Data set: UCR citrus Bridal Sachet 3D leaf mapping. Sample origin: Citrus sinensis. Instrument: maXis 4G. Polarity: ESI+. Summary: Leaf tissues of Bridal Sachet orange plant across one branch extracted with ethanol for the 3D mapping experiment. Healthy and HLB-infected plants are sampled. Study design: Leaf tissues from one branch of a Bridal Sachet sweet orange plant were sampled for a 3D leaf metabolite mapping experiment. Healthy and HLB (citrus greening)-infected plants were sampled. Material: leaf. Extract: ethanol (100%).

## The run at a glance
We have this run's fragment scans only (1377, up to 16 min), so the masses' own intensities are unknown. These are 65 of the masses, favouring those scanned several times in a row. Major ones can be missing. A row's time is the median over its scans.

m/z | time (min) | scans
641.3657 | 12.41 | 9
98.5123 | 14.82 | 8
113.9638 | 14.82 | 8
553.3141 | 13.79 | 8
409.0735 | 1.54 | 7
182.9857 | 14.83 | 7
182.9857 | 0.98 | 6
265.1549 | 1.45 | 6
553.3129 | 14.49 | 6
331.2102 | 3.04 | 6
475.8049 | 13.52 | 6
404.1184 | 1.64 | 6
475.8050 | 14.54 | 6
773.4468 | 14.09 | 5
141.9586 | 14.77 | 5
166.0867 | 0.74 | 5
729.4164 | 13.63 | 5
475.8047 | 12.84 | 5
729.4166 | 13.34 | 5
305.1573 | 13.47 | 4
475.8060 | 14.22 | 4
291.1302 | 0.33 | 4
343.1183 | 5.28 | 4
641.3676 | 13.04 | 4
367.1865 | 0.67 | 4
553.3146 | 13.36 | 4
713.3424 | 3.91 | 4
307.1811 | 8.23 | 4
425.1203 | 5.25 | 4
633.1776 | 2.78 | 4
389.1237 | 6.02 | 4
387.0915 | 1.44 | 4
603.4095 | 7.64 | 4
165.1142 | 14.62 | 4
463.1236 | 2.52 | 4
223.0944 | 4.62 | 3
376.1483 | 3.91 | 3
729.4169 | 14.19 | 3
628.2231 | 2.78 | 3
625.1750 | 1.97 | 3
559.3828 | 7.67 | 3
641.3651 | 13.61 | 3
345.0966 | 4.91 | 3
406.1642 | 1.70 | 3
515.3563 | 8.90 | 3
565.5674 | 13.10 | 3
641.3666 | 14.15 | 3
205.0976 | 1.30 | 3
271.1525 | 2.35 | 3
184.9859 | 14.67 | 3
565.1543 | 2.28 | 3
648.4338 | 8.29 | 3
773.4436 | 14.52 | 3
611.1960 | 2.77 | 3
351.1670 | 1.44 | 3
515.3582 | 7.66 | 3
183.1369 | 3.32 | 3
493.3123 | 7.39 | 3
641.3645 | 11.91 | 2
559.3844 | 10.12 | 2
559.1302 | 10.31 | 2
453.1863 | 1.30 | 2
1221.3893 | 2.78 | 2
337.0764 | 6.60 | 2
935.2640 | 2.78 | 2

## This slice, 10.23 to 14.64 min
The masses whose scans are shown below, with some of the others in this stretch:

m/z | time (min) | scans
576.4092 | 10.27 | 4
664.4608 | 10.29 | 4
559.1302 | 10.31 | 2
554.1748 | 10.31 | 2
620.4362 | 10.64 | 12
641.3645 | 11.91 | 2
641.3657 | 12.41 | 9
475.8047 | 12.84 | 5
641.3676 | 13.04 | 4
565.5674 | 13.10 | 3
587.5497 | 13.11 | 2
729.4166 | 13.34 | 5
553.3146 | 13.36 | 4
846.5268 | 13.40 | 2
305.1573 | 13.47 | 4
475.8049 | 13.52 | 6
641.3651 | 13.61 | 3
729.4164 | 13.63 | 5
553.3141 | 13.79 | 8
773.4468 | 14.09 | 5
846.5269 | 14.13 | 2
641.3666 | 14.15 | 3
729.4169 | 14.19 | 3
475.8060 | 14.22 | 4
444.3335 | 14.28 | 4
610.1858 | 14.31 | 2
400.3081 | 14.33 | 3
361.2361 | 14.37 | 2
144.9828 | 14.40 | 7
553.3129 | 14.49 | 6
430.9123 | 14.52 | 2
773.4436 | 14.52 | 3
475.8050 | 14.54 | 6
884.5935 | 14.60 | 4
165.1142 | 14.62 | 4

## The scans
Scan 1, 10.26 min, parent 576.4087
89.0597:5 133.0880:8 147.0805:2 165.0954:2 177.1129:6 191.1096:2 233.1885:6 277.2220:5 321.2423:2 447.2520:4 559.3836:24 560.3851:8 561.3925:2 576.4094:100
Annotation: Ion formula C30H58NO9+; adduct and structure open.
Assigned peaks: 89.0597 C4H9O2+; 147.0805 C10H11O+; 177.1129 C8H17O4+; 559.3836 C30H55O9+; 576.4094 C30H58NO9+ (precursor)

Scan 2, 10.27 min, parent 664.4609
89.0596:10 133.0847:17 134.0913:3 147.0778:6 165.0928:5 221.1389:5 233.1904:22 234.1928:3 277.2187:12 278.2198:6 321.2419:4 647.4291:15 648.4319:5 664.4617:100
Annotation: Ion formula C34H66NO11+; adduct and structure open. Likely class: Benzene and substituted derivatives.
Assigned peaks: 89.0596 C4H9O2+; 133.0847 C6H13O3+; 221.1389 C10H21O5+; 321.2419 C20H33O3+; 647.4291 C34H63O11+; 664.4617 C34H66NO11+ (precursor)

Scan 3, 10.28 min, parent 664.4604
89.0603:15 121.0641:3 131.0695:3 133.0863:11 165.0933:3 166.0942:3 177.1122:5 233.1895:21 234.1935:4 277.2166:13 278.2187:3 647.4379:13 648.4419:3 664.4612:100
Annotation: Ion C34H66NO11+, likely [M+NH4]+ of C34H62O11; structure open. Likely class: Phenol ethers.
Possible structures for C34H62O11 [M+NH4]+ (probability): CCCCCCCCc1ccc(OCCOCCOCCOCCOCCOCCOCCOCCOCCOCCO)cc1, p=0.24; Oxtoxynol-10, CC(C)(C)CC(C)(C)c1ccc(OCCOCCOCCOCCOCCOCCOCCOCCOCCOCCO)cc1, p=0.16; CCCCCCCCc1ccccc1OCCOCCOCCOCCOCCOCCOCCOCCOCCOCCO, p=0.03; not listed, p=0.57
Assigned peaks: 89.0603 C4H9O2+; 121.0641 C8H9O+; 131.0695 C6H11O3+; 133.0863 C6H13O3+; 177.1122 C8H17O4+; 277.2166 C18H29O2+; 647.4379 C34H63O11+; 664.4612 C34H66NO11+ (precursor)

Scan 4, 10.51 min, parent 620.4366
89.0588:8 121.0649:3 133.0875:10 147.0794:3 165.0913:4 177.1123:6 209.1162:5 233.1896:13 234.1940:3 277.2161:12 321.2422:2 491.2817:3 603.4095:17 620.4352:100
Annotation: Ion formula C32H62NO10+; adduct and structure open.
Assigned peaks: 89.0588 C4H9O2+; 121.0649 C8H9O+; 147.0794 C10H11O+; 165.0913 C10H13O2+; 177.1123 C8H17O4+; 209.1162 C12H17O3+; 277.2161 C18H29O2+; 321.2422 C20H33O3+; 491.2817 C24H43O10+; 603.4095 C32H59O10+; 620.4352 C32H62NO10+ (precursor)

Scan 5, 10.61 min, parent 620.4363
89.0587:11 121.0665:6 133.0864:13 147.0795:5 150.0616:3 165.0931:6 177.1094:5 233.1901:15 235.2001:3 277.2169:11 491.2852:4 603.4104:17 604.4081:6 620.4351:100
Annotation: Ion formula C32H62NO10+; adduct and structure open. Likely class: Benzene and substituted derivatives.
Assigned peaks: 89.0587 C4H9O2+; 133.0864 C6H13O3+; 147.0795 C10H11O+; 277.2169 C18H29O2+; 491.2852 C24H43O10+; 603.4104 C32H59O10+; 604.4081 C31H58NO10+; 620.4351 C32H62NO10+ (precursor)

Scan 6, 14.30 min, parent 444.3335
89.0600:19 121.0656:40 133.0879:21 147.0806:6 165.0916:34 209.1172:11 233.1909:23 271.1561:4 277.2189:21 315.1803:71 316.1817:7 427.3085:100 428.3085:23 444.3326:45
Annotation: Ion formula C24H46NO6+; adduct and structure open. Likely class: Benzene and substituted derivatives.
Assigned peaks: 121.0656 C8H9O+; 147.0806 C10H11O+; 165.0916 C10H13O2+; 209.1172 C12H17O3+; 315.1803 C16H27O6+; 444.3326 C24H46NO6+ (precursor)

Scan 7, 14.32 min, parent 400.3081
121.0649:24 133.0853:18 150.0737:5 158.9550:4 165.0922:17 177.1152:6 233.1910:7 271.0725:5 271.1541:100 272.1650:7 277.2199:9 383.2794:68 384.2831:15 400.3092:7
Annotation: Tentatively Triton X-45(n=4), CC(C)(C)CC(C)(C)c1ccc(OCCOCCOCCOCCO)cc1 (C22H38O5, [M+NH4]+).
Possible structures for C22H38O5 [M+NH4]+ (probability): Triton X-45(n=4), CC(C)(C)CC(C)(C)c1ccc(OCCOCCOCCOCCO)cc1, p=0.67; CCCCCC(C)(C)c1ccc(OCCOCCOCCOCCO)cc1, p=0.03; not listed, p=0.30
Assigned peaks: 121.0649 C8H9O+; 271.1541 C14H23O5+; 383.2794 C22H39O5+

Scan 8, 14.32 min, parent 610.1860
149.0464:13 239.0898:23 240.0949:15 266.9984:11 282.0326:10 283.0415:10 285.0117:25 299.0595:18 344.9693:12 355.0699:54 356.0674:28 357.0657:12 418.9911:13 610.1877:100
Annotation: Reads as siloxane background ion. A better scan would help confirm this.

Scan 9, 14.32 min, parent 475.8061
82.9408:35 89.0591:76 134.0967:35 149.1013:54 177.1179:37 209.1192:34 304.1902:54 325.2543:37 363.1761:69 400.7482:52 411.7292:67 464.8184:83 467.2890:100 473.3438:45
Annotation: Low-mass fragments fit 134.0967 C9H12N+, 89.0591 C4H9O2+.

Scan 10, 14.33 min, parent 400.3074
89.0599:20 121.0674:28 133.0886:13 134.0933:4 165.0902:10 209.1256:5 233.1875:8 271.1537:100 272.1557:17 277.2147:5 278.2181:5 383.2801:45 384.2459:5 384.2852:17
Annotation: Tentatively Triton X-45(n=4), CC(C)(C)CC(C)(C)c1ccc(OCCOCCOCCOCCO)cc1 (C22H38O5, [M+NH4]+).
Possible structures for C22H38O5 [M+NH4]+ (probability): Triton X-45(n=4), CC(C)(C)CC(C)(C)c1ccc(OCCOCCOCCOCCO)cc1, p=0.66; CCCCCC(C)(C)c1ccc(OCCOCCOCCOCCO)cc1, p=0.03; not listed, p=0.31
Assigned peaks: 165.0902 C10H13O2+; 271.1537 C14H23O5+; 383.2801 C22H39O5+

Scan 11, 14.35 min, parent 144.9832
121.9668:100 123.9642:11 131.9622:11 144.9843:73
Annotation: Reads as inorganic or metal-containing ion. A better scan would help confirm this.

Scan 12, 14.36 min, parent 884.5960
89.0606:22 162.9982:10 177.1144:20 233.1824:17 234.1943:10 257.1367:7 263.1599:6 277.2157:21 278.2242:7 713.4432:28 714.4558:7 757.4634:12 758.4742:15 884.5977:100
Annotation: Low-mass fragments fit 89.0606 C4H9O2+.

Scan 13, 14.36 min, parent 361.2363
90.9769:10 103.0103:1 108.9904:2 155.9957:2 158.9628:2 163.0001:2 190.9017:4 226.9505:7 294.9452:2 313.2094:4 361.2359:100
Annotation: Ion formula probably C20H34NaO4+. A better scan would help confirm this.

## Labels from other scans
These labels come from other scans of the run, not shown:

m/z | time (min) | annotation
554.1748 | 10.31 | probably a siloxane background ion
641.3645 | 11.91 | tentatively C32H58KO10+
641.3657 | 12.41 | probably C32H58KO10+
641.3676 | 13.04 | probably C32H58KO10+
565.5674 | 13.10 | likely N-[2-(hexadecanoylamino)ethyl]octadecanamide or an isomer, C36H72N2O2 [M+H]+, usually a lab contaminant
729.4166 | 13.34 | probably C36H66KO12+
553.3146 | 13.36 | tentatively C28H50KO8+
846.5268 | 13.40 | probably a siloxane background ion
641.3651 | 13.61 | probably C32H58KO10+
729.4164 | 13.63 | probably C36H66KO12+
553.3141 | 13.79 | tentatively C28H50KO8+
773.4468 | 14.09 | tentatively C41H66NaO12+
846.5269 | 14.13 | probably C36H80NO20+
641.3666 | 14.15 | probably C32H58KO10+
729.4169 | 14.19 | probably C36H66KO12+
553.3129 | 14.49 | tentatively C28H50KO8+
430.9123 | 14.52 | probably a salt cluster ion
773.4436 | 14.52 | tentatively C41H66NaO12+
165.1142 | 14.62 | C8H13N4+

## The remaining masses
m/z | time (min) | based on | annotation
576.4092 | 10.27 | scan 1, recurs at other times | C30H58NO9+ (perhaps background, or a peak's tail)
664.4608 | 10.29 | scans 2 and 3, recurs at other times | probably C34H62O11 [M+NH4]+ (perhaps background, or a peak's tail)
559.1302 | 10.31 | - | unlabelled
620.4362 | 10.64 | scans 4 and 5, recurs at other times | C32H62NO10+ (perhaps background, or a peak's tail)
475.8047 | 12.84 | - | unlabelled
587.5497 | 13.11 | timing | probably [M+Na]+ of the molecule that gives 565.5674 (likely N-[2-(hexadecanoylamino)ethyl]octadecanamide or an isomer), usually a lab contaminant
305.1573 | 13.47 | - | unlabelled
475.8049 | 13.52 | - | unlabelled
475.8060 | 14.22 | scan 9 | unlabelled
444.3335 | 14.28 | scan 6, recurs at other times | C24H46NO6+ (perhaps background, or a peak's tail)
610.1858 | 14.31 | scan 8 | probably a siloxane background ion
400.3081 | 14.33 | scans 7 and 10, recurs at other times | tentatively Triton X-45(n=4), C22H38O5 [M+NH4]+, usually a lab contaminant (perhaps background, or a peak's tail)
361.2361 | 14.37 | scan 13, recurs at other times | tentatively C20H34NaO4+ (perhaps background, or a peak's tail)
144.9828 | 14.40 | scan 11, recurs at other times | probably an inorganic or metal-containing ion (perhaps background, or a peak's tail)
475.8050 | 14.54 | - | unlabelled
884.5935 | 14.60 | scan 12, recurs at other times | unlabelled (perhaps background, or a peak's tail)

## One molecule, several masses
- At 13.10 min, 2 masses probably come from one molecule, likely N-[2-(hexadecanoylamino)ethyl]octadecanamide or an isomer (C36H72N2O2), usually a lab contaminant: 565.5674 [M+H]+ and 587.5497 [M+Na]+.